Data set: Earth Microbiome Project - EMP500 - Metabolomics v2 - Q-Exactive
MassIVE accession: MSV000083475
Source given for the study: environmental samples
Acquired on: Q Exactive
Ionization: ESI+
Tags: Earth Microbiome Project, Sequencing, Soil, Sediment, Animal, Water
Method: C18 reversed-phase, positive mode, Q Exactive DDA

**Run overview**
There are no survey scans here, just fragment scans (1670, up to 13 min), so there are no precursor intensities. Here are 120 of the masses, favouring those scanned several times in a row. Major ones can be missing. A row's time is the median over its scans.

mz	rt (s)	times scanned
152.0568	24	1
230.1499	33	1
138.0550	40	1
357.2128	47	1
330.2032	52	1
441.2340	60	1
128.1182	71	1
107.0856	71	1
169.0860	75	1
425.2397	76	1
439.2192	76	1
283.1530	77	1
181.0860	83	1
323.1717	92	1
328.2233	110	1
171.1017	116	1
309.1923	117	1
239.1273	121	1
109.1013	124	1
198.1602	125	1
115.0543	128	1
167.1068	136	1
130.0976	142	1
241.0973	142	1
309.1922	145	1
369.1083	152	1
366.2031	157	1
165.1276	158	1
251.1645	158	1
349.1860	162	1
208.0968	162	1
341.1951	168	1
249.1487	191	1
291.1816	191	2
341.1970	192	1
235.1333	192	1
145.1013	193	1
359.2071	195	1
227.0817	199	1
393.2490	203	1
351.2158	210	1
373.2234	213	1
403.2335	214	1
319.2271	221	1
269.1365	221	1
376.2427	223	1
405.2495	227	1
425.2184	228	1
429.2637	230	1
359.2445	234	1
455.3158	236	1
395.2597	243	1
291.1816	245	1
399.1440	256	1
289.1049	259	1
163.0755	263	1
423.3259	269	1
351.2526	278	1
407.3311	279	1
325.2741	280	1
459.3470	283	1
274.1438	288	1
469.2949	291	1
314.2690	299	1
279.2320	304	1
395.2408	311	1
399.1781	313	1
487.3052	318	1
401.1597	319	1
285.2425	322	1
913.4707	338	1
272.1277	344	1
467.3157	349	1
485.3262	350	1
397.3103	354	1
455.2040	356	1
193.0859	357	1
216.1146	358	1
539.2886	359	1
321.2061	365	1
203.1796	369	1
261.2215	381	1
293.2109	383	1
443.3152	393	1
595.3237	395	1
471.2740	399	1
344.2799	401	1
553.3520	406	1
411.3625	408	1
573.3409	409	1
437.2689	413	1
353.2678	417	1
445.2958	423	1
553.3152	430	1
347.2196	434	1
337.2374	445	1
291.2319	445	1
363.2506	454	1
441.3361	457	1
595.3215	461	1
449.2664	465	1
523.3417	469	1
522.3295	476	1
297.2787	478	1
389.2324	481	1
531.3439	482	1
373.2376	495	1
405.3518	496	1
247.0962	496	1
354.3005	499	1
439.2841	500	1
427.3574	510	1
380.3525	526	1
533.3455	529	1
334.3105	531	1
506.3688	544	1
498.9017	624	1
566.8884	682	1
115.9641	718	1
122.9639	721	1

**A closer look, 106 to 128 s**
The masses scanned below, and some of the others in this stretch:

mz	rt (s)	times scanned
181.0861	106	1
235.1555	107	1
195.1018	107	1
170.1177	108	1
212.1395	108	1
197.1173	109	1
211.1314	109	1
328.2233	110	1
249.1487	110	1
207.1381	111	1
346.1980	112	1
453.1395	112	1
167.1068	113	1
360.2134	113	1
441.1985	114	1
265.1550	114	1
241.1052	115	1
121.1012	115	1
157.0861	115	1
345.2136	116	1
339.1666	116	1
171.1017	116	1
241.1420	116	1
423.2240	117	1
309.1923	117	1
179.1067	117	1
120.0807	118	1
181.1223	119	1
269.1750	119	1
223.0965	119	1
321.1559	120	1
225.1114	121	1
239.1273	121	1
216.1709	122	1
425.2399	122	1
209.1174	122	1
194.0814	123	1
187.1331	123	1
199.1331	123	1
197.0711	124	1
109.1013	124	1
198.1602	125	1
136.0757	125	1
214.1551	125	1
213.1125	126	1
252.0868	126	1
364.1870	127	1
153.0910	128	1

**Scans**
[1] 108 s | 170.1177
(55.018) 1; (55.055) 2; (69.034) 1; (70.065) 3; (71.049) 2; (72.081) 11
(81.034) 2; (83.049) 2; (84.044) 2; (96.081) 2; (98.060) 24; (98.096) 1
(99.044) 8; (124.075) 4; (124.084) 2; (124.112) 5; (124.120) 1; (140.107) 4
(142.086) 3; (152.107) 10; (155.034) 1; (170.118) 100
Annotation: The ion is C9H16NO2+.
Peaks: m/z 170.118 C9H16NO2+ (precursor) | m/z 152.107 C9H14NO+ | m/z 142.086 C7H12NO2+ | m/z 140.107 C8H14NO+ | m/z 124.112 C8H14N+ | m/z 124.075 C7H10NO+ | m/z 99.044 C5H7O2+ | m/z 98.096 C6H12N+ | m/z 98.060 C5H8NO+ | m/z 96.081 C6H10N+ | m/z 84.044 C4H6NO+ | m/z 83.049 C5H7O+ | m/z 81.034 C5H5O+ | m/z 72.081 C4H10N+ | m/z 71.049 C4H7O+ | m/z 70.065 C4H8N+ | m/z 55.055 C4H7+

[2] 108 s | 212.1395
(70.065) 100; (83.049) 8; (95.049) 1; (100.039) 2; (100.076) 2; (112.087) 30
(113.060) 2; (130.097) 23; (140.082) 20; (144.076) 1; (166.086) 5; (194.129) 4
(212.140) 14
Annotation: The ion is C10H18N3O2+.
Peaks: m/z 212.140 C10H18N3O2+ (precursor) | m/z 166.086 C9H12NO2+ | m/z 140.082 C6H10N3O+ | m/z 130.097 C5H12N3O+ | m/z 112.087 C5H10N3+ | m/z 83.049 C5H7O+ | m/z 70.065 C4H8N+

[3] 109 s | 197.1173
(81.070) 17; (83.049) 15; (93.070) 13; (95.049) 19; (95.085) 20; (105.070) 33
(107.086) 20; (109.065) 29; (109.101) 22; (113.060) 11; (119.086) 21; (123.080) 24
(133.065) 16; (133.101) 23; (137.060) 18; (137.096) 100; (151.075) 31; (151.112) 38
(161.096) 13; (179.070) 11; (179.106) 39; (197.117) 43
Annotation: The ion is C11H17O3+.
Peaks: m/z 197.117 C11H17O3+ (precursor) | m/z 179.106 C11H15O2+ | m/z 161.096 C11H13O+ | m/z 151.112 C10H15O+ | m/z 151.075 C9H11O2+ | m/z 137.096 C9H13O+ | m/z 137.060 C8H9O2+ | m/z 133.065 C9H9O+ | m/z 123.080 C8H11O+ | m/z 119.086 C9H11+ | m/z 113.060 C6H9O2+ | m/z 109.101 C8H13+ | m/z 109.065 C7H9O+ | m/z 107.086 C8H11+ | m/z 105.070 C8H9+ | m/z 95.085 C7H11+ | m/z 95.049 C6H7O+ | m/z 93.070 C7H9+ | m/z 83.049 C5H7O+ | m/z 81.070 C6H9+

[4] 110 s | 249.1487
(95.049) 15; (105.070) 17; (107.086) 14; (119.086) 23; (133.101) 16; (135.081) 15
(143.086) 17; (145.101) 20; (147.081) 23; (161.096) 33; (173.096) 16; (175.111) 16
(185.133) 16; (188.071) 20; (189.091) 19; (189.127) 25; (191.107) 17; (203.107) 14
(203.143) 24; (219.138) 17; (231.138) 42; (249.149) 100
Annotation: The ion is C15H21O3+. Class: Prenol lipids.
Peaks: m/z 249.149 C15H21O3+ (precursor) | m/z 231.138 C15H19O2+ | m/z 219.138 C14H19O2+ | m/z 203.143 C14H19O+ | m/z 203.107 C13H15O2+ | m/z 191.107 C12H15O2+ | m/z 189.127 C13H17O+ | m/z 189.091 C12H13O2+ | m/z 185.133 C14H17+ | m/z 175.111 C12H15O+ | m/z 173.096 C12H13O+ | m/z 161.096 C11H13O+ | m/z 147.081 C10H11O+ | m/z 145.101 C11H13+ | m/z 143.086 C11H11+ | m/z 135.081 C9H11O+ | m/z 119.086 C9H11+ | m/z 107.086 C8H11+ | m/z 105.070 C8H9+ | m/z 95.049 C6H7O+

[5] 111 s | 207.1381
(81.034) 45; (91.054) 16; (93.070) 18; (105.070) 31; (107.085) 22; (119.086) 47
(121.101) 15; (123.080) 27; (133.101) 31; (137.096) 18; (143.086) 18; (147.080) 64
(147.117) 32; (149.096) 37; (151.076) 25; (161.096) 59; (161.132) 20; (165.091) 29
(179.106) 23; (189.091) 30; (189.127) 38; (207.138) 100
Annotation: The ion is C13H19O2+.
Peaks: m/z 207.138 C13H19O2+ (precursor) | m/z 189.127 C13H17O+ | m/z 179.106 C11H15O2+ | m/z 165.091 C10H13O2+ | m/z 161.132 C12H17+ | m/z 161.096 C11H13O+ | m/z 151.076 C9H11O2+ | m/z 149.096 C10H13O+ | m/z 147.080 C10H11O+ | m/z 143.086 C11H11+ | m/z 137.096 C9H13O+ | m/z 123.080 C8H11O+ | m/z 119.086 C9H11+ | m/z 107.085 C8H11+ | m/z 105.070 C8H9+ | m/z 93.070 C7H9+ | m/z 91.054 C7H7+ | m/z 81.034 C5H5O+

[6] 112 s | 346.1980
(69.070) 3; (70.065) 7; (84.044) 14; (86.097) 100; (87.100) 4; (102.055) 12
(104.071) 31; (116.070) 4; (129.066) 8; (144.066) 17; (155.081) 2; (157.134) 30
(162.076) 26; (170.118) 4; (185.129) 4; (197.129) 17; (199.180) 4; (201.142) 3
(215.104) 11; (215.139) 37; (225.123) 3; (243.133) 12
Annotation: Likely formula C15H27N3O6 ([M+H]+, ion C15H28N3O6+).
Peaks: m/z 243.133 C11H19N2O4+ | m/z 215.139 C10H19N2O3+ | m/z 199.180 C11H23N2O+ | m/z 197.129 C10H17N2O2+ | m/z 170.118 C9H16NO2+ | m/z 162.076 C6H12NO4+ | m/z 157.134 C8H17N2O+ | m/z 144.066 C6H10NO3+ | m/z 129.066 C5H9N2O2+ | m/z 116.070 C5H10NO2+ | m/z 104.071 C4H10NO2+ | m/z 102.055 C4H8NO2+ | m/z 86.097 C5H12N+ | m/z 84.044 C4H6NO+ | m/z 70.065 C4H8N+

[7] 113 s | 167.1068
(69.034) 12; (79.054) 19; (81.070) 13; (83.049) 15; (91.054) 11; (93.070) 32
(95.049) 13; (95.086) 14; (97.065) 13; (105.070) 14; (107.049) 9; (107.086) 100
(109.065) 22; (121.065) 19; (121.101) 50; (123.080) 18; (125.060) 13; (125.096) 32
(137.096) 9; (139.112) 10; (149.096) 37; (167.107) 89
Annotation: The ion is C10H15O2+.
Peaks: m/z 167.107 C10H15O2+ (precursor) | m/z 149.096 C10H13O+ | m/z 139.112 C9H15O+ | m/z 137.096 C9H13O+ | m/z 125.096 C8H13O+ | m/z 125.060 C7H9O2+ | m/z 123.080 C8H11O+ | m/z 121.065 C8H9O+ | m/z 109.065 C7H9O+ | m/z 107.086 C8H11+ | m/z 107.049 C7H7O+ | m/z 105.070 C8H9+ | m/z 97.065 C6H9O+ | m/z 95.086 C7H11+ | m/z 95.049 C6H7O+ | m/z 93.070 C7H9+ | m/z 91.054 C7H7+ | m/z 83.049 C5H7O+ | m/z 81.070 C6H9+ | m/z 79.054 C6H7+ | m/z 69.034 C4H5O+

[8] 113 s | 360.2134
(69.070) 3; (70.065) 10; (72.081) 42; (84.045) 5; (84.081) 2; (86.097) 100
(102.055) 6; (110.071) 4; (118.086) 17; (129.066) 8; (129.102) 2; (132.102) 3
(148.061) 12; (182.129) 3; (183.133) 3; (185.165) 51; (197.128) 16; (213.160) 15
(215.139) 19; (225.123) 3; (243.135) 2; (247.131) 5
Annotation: Likely formula C16H29N3O6 ([M+H]+, ion C16H30N3O6+). Class: Polypeptides.
Ranked candidates for C16H29N3O6 [M+H]+: Ile-Val-Glu, CCC(C)C(N)C(=O)NC(C(=O)NC(CCC(=O)O)C(=O)O)C(C)C, p=0.48 | Leu-Val-Glu, CC(C)CC(N)C(=O)NC(C(=O)NC(CCC(=O)O)C(=O)O)C(C)C, p=0.06 | Val-Ile-Glu, CCC(C)C(NC(=O)C(N)C(C)C)C(=O)NC(CCC(=O)O)C(=O)O, p=0.04 | none of these, p=0.42
Peaks: m/z 215.139 C10H19N2O3+ | m/z 213.160 C11H21N2O2+ | m/z 197.128 C10H17N2O2+ | m/z 185.165 C10H21N2O+ | m/z 148.061 C5H10NO4+ | m/z 129.066 C5H9N2O2+ | m/z 118.086 C5H12NO2+ | m/z 102.055 C4H8NO2+ | m/z 86.097 C5H12N+ | m/z 84.045 C4H6NO+ | m/z 72.081 C4H10N+ | m/z 70.065 C4H8N+

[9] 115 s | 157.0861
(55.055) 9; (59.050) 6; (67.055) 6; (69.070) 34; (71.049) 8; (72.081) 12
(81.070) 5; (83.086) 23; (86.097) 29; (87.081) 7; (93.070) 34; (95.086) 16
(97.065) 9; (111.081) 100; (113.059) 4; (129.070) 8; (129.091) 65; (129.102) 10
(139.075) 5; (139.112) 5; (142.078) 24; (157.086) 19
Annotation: Level 4: C8H13O3+.
Peaks: m/z 157.086 C8H13O3+ (precursor) | m/z 139.075 C8H11O2+ | m/z 129.091 C7H13O2+ | m/z 113.059 C6H9O2+ | m/z 111.081 C7H11O+ | m/z 97.065 C6H9O+ | m/z 95.086 C7H11+ | m/z 93.070 C7H9+ | m/z 87.081 C5H11O+ | m/z 83.086 C6H11+ | m/z 81.070 C6H9+ | m/z 71.049 C4H7O+ | m/z 69.070 C5H9+ | m/z 67.055 C5H7+ | m/z 59.050 C3H7O+ | m/z 55.055 C4H7+

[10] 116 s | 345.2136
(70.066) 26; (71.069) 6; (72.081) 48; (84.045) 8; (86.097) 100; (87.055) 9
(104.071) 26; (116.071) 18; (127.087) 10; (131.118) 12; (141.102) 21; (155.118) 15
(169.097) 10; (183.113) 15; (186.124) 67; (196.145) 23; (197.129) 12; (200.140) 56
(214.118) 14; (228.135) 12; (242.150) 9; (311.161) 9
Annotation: Likely formula C15H28N4O5 ([M+H]+, ion C15H29N4O5+).
Ranked candidates for C15H28N4O5 [M+H]+: Asn-Val-Ile, CCC(C)C(NC(=O)C(NC(=O)C(N)CC(N)=O)C(C)C)C(=O)O, p=0.11 | Asn-Val-Leu, CC(C)CC(NC(=O)C(NC(=O)C(N)CC(N)=O)C(C)C)C(=O)O, p=0.05 | none of these, p=0.84
Peaks: m/z 242.150 C11H20N3O3+ | m/z 228.135 C10H18N3O3+ | m/z 214.118 C9H16N3O3+ | m/z 200.140 C9H18N3O2+ | m/z 197.129 C10H17N2O2+ | m/z 196.145 C10H18N3O+ | m/z 186.124 C8H16N3O2+ | m/z 183.113 C9H15N2O2+ | m/z 169.097 C8H13N2O2+ | m/z 155.118 C8H15N2O+ | m/z 141.102 C7H13N2O+ | m/z 131.118 C6H15N2O+ | m/z 127.087 C6H11N2O+ | m/z 116.071 C5H10NO2+ | m/z 104.071 C4H10NO2+ | m/z 87.055 C3H7N2O+ | m/z 86.097 C5H12N+ | m/z 84.045 C4H6NO+ | m/z 72.081 C4H10N+ | m/z 70.066 C4H8N+

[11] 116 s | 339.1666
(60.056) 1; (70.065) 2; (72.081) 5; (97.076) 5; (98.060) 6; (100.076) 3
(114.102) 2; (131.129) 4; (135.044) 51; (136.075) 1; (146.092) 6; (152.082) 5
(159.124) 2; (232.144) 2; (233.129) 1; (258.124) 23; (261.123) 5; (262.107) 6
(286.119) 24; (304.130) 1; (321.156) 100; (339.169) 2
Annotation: Likely formula C15H22N4O5 ([M+H]+, ion C15H23N4O5+).
Peaks: m/z 339.169 C15H23N4O5+ (precursor) | m/z 321.156 C15H21N4O4+ | m/z 286.119 C15H16N3O3+ | m/z 262.107 C14H16NO4+ | m/z 261.123 C14H17N2O3+ | m/z 258.124 C14H16N3O2+ | m/z 152.082 C7H10N3O+ | m/z 146.092 C5H12N3O2+ | m/z 135.044 C8H7O2+ | m/z 131.129 C5H15N4+ | m/z 98.060 C5H8NO+ | m/z 97.076 C5H9N2+ | m/z 72.081 C4H10N+

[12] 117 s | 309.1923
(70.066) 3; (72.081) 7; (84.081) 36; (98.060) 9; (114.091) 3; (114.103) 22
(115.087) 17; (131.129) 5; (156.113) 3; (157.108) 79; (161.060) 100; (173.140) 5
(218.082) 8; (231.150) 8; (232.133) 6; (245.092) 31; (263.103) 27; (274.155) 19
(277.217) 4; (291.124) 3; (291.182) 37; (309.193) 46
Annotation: Likely formula C15H24N4O3 ([M+H]+, ion C15H25N4O3+).
Ranked candidates for C15H24N4O3 [M+H]+: COc1ccc(C(O)CC(=O)NCCCCNC(=N)N)cc1 (in silico), p=0.09 | COc1cccc(C(O)CC(=O)NCCCCNC(=N)N)c1 (in silico), p=0.05 | none of these, p=0.86
Peaks: m/z 309.193 C15H25N4O3+ (precursor) | m/z 291.182 C15H23N4O2+ | m/z 274.155 C15H20N3O2+ | m/z 232.133 C14H18NO2+ | m/z 231.150 C14H19N2O+ | m/z 173.140 C7H17N4O+ | m/z 161.060 C10H9O2+ | m/z 157.108 C6H13N4O+ | m/z 131.129 C5H15N4+ | m/z 115.087 C5H11N2O+ | m/z 114.103 C5H12N3+ | m/z 98.060 C5H8NO+ | m/z 84.081 C5H10N+ | m/z 72.081 C4H10N+

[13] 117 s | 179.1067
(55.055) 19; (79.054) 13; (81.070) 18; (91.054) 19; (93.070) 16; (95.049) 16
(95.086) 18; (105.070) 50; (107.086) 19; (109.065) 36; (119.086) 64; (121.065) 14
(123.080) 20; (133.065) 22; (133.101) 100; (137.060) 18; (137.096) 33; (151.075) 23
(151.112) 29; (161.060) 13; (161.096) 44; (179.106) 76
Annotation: The ion is C11H15O2+.
Peaks: m/z 179.106 C11H15O2+ (precursor) | m/z 161.096 C11H13O+ | m/z 151.112 C10H15O+ | m/z 151.075 C9H11O2+ | m/z 137.096 C9H13O+ | m/z 137.060 C8H9O2+ | m/z 133.065 C9H9O+ | m/z 123.080 C8H11O+ | m/z 121.065 C8H9O+ | m/z 119.086 C9H11+ | m/z 109.065 C7H9O+ | m/z 107.086 C8H11+ | m/z 105.070 C8H9+ | m/z 95.086 C7H11+ | m/z 95.049 C6H7O+ | m/z 93.070 C7H9+ | m/z 91.054 C7H7+ | m/z 81.070 C6H9+ | m/z 79.054 C6H7+ | m/z 55.055 C4H7+

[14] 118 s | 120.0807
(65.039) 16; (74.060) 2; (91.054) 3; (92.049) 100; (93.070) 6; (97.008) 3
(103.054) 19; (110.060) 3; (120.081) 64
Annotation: The ion is C8H10N+. Possibly formed in the source.
Peaks: m/z 103.054 C8H7+ | m/z 93.070 C7H9+ | m/z 92.049 C6H6N+ | m/z 65.039 C5H5+

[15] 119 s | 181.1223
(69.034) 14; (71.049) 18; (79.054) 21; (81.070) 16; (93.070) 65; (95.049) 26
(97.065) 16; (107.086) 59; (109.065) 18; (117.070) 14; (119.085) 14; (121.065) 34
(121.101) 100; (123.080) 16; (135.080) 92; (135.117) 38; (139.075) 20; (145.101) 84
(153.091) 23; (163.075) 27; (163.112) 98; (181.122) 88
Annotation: The ion is C11H17O2+.
Peaks: m/z 181.122 C11H17O2+ (precursor) | m/z 163.112 C11H15O+ | m/z 153.091 C9H13O2+ | m/z 145.101 C11H13+ | m/z 139.075 C8H11O2+ | m/z 135.080 C9H11O+ | m/z 123.080 C8H11O+ | m/z 121.065 C8H9O+ | m/z 119.085 C9H11+ | m/z 117.070 C9H9+ | m/z 109.065 C7H9O+ | m/z 107.086 C8H11+ | m/z 97.065 C6H9O+ | m/z 95.049 C6H7O+ | m/z 93.070 C7H9+ | m/z 81.070 C6H9+ | m/z 79.054 C6H7+ | m/z 71.049 C4H7O+ | m/z 69.034 C4H5O+

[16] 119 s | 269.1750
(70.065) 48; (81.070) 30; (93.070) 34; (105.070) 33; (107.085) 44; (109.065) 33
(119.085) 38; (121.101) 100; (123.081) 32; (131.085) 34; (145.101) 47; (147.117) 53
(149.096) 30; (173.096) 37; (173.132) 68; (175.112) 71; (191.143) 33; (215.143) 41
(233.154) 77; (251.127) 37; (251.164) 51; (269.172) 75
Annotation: Precursor loses H2O to 251.164, 2 H2O to 233.154, 3 H2O to 215.143. By mass alone: 149.096 C10H13O+, 123.081 C8H11O+, 119.085 C9H11+, 109.065 C7H9O+, 107.085 C8H11+, 105.070 C8H9+, 93.070 C7H9+, 81.070 C6H9+, 70.065 C4H8N+. Possible markers: 70.065 (proline immonium). No formula scored well. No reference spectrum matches.

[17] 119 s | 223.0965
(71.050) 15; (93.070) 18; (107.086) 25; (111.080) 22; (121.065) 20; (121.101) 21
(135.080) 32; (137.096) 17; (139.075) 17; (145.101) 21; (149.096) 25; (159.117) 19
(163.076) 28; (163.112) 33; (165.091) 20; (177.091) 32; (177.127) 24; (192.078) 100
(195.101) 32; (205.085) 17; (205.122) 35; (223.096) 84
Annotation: The ion is C12H15O4+.
Peaks: m/z 223.096 C12H15O4+ (precursor) | m/z 205.085 C12H13O3+ | m/z 195.101 C11H15O3+ | m/z 192.078 C11H12O3+• | m/z 177.091 C11H13O2+ | m/z 165.091 C10H13O2+ | m/z 163.076 C10H11O2+ | m/z 149.096 C10H13O+ | m/z 145.101 C11H13+ | m/z 139.075 C8H11O2+ | m/z 137.096 C9H13O+ | m/z 135.080 C9H11O+ | m/z 121.065 C8H9O+ | m/z 111.080 C7H11O+ | m/z 107.086 C8H11+ | m/z 93.070 C7H9+ | m/z 71.050 C4H7O+

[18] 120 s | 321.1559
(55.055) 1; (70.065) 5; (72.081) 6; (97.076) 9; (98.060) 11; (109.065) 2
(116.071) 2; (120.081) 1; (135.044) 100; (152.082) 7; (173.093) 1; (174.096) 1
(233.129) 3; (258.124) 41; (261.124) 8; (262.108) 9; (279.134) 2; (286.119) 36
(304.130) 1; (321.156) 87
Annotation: Comes out with scan 11, and together they fit one molecule, C15H22N4O5, as [M+H]+ there and [M+H-H2O]+ here. So this ion is probably C15H21N4O4+.
Peaks: m/z 321.156 C15H21N4O4+ (precursor) | m/z 286.119 C15H16N3O3+ | m/z 262.108 C14H16NO4+ | m/z 261.124 C14H17N2O3+ | m/z 258.124 C14H16N3O2+ | m/z 152.082 C7H10N3O+ | m/z 135.044 C8H7O2+ | m/z 98.060 C5H8NO+ | m/z 97.076 C5H9N2+ | m/z 72.081 C4H10N+ | m/z 70.065 C4H8N+

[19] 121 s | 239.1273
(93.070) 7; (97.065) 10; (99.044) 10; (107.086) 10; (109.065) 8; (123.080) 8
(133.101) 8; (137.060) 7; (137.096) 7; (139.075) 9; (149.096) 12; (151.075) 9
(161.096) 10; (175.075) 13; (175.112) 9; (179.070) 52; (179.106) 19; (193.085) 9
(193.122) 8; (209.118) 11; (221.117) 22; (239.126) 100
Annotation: The ion is C13H19O4+.
Peaks: m/z 239.126 C13H19O4+ (precursor) | m/z 221.117 C13H17O3+ | m/z 209.118 C12H17O3+ | m/z 193.122 C12H17O2+ | m/z 193.085 C11H13O3+ | m/z 179.106 C11H15O2+ | m/z 179.070 C10H11O3+ | m/z 175.112 C12H15O+ | m/z 175.075 C11H11O2+ | m/z 161.096 C11H13O+ | m/z 151.075 C9H11O2+ | m/z 149.096 C10H13O+ | m/z 139.075 C8H11O2+ | m/z 137.096 C9H13O+ | m/z 137.060 C8H9O2+ | m/z 123.080 C8H11O+ | m/z 109.065 C7H9O+ | m/z 107.086 C8H11+ | m/z 99.044 C5H7O2+ | m/z 97.065 C6H9O+ | m/z 93.070 C7H9+

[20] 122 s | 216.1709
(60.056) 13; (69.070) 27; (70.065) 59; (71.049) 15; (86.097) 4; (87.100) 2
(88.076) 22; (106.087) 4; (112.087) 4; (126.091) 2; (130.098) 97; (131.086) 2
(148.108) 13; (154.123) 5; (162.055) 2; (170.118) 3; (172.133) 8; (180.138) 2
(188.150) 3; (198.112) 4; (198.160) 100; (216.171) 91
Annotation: Likely formula C10H21N3O2 ([M+H]+, ion C10H22N3O2+).
Peaks: m/z 216.171 C10H22N3O2+ (precursor) | m/z 198.160 C10H20N3O+ | m/z 172.133 C9H18NO2+ | m/z 154.123 C9H16NO+ | m/z 148.108 C5H14N3O2+ | m/z 130.098 C5H12N3O+ | m/z 112.087 C5H10N3+ | m/z 106.087 C4H12NO2+ | m/z 88.076 C4H10NO+ | m/z 86.097 C5H12N+ | m/z 71.049 C4H7O+ | m/z 70.065 C4H8N+ | m/z 69.070 C5H9+

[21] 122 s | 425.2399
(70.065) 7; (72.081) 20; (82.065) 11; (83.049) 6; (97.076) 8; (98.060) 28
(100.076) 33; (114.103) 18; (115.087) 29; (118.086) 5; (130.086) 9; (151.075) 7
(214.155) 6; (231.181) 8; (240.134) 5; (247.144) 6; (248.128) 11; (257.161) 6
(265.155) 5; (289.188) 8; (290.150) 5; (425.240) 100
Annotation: Likely formula C20H32N4O6 ([M+H]+, ion C20H33N4O6+).
Peaks: m/z 425.240 C20H33N4O6+ (precursor) | m/z 290.150 C15H20N3O3+ | m/z 289.188 C12H25N4O4+ | m/z 265.155 C14H21N2O3+ | m/z 257.161 C11H21N4O3+ | m/z 248.128 C14H18NO3+ | m/z 247.144 C14H19N2O2+ | m/z 240.134 C11H18N3O3+ | m/z 231.181 C10H23N4O2+ | m/z 214.155 C10H20N3O2+ | m/z 151.075 C9H11O2+ | m/z 130.086 C6H12NO2+ | m/z 118.086 C5H12NO2+ | m/z 115.087 C5H11N2O+ | m/z 114.103 C5H12N3+ | m/z 100.076 C5H10NO+ | m/z 98.060 C5H8NO+ | m/z 97.076 C5H9N2+ | m/z 83.049 C5H7O+ | m/z 82.065 C5H8N+ | m/z 72.081 C4H10N+ | m/z 70.065 C4H8N+

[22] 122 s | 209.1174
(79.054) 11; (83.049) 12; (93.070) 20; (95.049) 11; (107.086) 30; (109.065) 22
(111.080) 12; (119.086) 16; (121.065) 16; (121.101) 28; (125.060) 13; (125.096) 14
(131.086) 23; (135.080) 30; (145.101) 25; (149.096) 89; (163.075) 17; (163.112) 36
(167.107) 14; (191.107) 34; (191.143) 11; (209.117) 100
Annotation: The ion is C12H17O3+.
Peaks: m/z 209.117 C12H17O3+ (precursor) | m/z 191.107 C12H15O2+ | m/z 167.107 C10H15O2+ | m/z 163.112 C11H15O+ | m/z 163.075 C10H11O2+ | m/z 149.096 C10H13O+ | m/z 145.101 C11H13+ | m/z 135.080 C9H11O+ | m/z 131.086 C10H11+ | m/z 125.096 C8H13O+ | m/z 125.060 C7H9O2+ | m/z 121.065 C8H9O+ | m/z 119.086 C9H11+ | m/z 111.080 C7H11O+ | m/z 109.065 C7H9O+ | m/z 107.086 C8H11+ | m/z 95.049 C6H7O+ | m/z 93.070 C7H9+ | m/z 83.049 C5H7O+ | m/z 79.054 C6H7+

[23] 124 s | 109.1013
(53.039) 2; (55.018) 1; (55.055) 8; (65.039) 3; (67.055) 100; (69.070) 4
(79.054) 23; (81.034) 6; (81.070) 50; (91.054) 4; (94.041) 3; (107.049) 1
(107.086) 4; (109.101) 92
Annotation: The ion is C8H13+. Possibly formed in the source.
Peaks: m/z 109.101 C8H13+ (precursor) | m/z 81.070 C6H9+ | m/z 79.054 C6H7+ | m/z 69.070 C5H9+ | m/z 67.055 C5H7+ | m/z 55.055 C4H7+

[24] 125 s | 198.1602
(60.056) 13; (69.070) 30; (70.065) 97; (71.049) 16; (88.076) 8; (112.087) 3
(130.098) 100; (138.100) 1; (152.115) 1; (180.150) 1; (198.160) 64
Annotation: Appears at about the same time as scan 20, and together they fit one molecule, C10H21N3O2, as [M+H]+ there and [M+H-H2O]+ here. So this ion is probably C10H20N3O+.
Peaks: m/z 198.160 C10H20N3O+ (precursor) | m/z 130.098 C5H12N3O+ | m/z 88.076 C4H10NO+ | m/z 71.049 C4H7O+ | m/z 70.065 C4H8N+ | m/z 69.070 C5H9+

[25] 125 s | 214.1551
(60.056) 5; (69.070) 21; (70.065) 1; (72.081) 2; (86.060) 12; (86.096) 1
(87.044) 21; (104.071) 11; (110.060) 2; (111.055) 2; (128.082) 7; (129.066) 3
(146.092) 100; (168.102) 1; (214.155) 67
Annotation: Likely formula C10H19N3O2 ([M+H]+, ion C10H20N3O2+).
Ranked candidates for C10H19N3O2 [M+H]+: CC(C)=CCNC(N)=NCCCC(=O)O, p=0.21 | N-(3-carboxypropyl)-N-(3-methyl-2-butenyl) guanidine, CC(C)=CCN(CCCC(=O)O)C(=N)N, p=0.10 | CC(C)=CCOC(=O)CCCN=C(N)N (in silico), p=0.06 | none of these, p=0.63
Peaks: m/z 214.155 C10H20N3O2+ (precursor) | m/z 146.092 C5H12N3O2+ | m/z 128.082 C5H10N3O+ | m/z 104.071 C4H10NO2+ | m/z 87.044 C4H7O2+ | m/z 86.060 C4H8NO+ | m/z 69.070 C5H9+

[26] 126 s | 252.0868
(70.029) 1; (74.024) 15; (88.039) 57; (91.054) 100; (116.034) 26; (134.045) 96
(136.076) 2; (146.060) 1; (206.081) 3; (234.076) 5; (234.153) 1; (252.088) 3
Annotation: [M+H]+, C12H13NO5, O=C(O)CC(NC(=O)Cc1ccccc1)C(=O)O, Phenylacetylaspartic acid [level 2] A positional isomer or stereoisomer could give the same spectrum. Class: Organic acids and derivatives > Carboxylic acids and derivatives.
Peaks: m/z 252.088 C12H14NO5+ (precursor) | m/z 234.076 C12H12NO4+ | m/z 206.081 C11H12NO3+ | m/z 146.060 C9H8NO+ | m/z 136.076 C8H10NO+ from *NC(=O)Cc1ccccc1 | m/z 134.045 C4H8NO4+ from *NC(CC(=O)O)C(=O)O | m/z 116.034 C4H6NO3+ | m/z 91.054 C7H7+ benzyl/tropylium | m/z 88.039 C3H6NO2+ | m/z 74.024 C2H4NO2+ | m/z 70.029 C3H4NO+

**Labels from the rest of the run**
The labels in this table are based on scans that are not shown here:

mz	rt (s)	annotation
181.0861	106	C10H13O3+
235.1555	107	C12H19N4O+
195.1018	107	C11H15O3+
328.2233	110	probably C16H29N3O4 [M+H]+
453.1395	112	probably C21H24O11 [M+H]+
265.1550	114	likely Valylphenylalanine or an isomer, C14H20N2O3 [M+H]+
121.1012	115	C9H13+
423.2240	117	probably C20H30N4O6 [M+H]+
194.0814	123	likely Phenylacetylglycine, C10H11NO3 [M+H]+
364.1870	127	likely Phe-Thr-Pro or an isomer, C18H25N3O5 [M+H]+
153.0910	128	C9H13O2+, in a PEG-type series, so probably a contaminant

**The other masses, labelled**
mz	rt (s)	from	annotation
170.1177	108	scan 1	C9H16NO2+
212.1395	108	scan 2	C10H18N3O2+
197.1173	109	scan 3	C11H17O3+, in a PEG-type series, so probably a contaminant
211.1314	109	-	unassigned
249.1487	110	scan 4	C15H21O3+
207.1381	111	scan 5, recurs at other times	C13H19O2+ (perhaps background, or a peak's tail)
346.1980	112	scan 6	probably C15H27N3O6 [M+H]+
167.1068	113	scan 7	C10H15O2+
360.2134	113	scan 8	probably C16H29N3O6 [M+H]+
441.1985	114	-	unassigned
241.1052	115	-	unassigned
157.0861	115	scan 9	C8H13O3+
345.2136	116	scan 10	probably C15H28N4O5 [M+H]+
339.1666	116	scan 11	probably C15H22N4O5 [M+H]+
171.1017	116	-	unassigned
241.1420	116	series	probably a PEG-type polymer or detergent, in a series 44.026 Da apart in neutral mass
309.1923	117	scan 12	probably C15H24N4O3 [M+H]+
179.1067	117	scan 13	C11H15O2+
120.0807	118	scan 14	C8H10N+
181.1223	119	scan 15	C11H17O2+
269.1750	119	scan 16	unassigned
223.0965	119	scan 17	C12H15O4+
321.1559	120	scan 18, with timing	probably [M+H-H2O]+ of the molecule that gives 339.1666 (C15H22N4O5)
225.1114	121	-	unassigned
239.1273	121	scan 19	C13H19O4+
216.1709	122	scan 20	probably C10H21N3O2 [M+H]+
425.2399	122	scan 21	probably C20H32N4O6 [M+H]+
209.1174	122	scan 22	C12H17O3+
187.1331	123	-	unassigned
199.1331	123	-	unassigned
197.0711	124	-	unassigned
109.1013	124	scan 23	C8H13+
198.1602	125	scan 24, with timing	probably [M+H-H2O]+ of the molecule that gives 216.1709 (C10H21N3O2)
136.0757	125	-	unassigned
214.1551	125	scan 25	probably C10H19N3O2 [M+H]+
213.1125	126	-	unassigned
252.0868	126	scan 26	putatively Phenylacetylaspartic acid, C12H13NO5 [M+H]+

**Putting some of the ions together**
- At 116 s, 2 masses probably come from one molecule, C15H22N4O5: 339.1666 [M+H]+ and 321.1559 [M+H-H2O]+.
- At 122 s, 2 masses probably come from one molecule, C10H21N3O2: 216.1709 [M+H]+ and 198.1602 [M+H-H2O]+.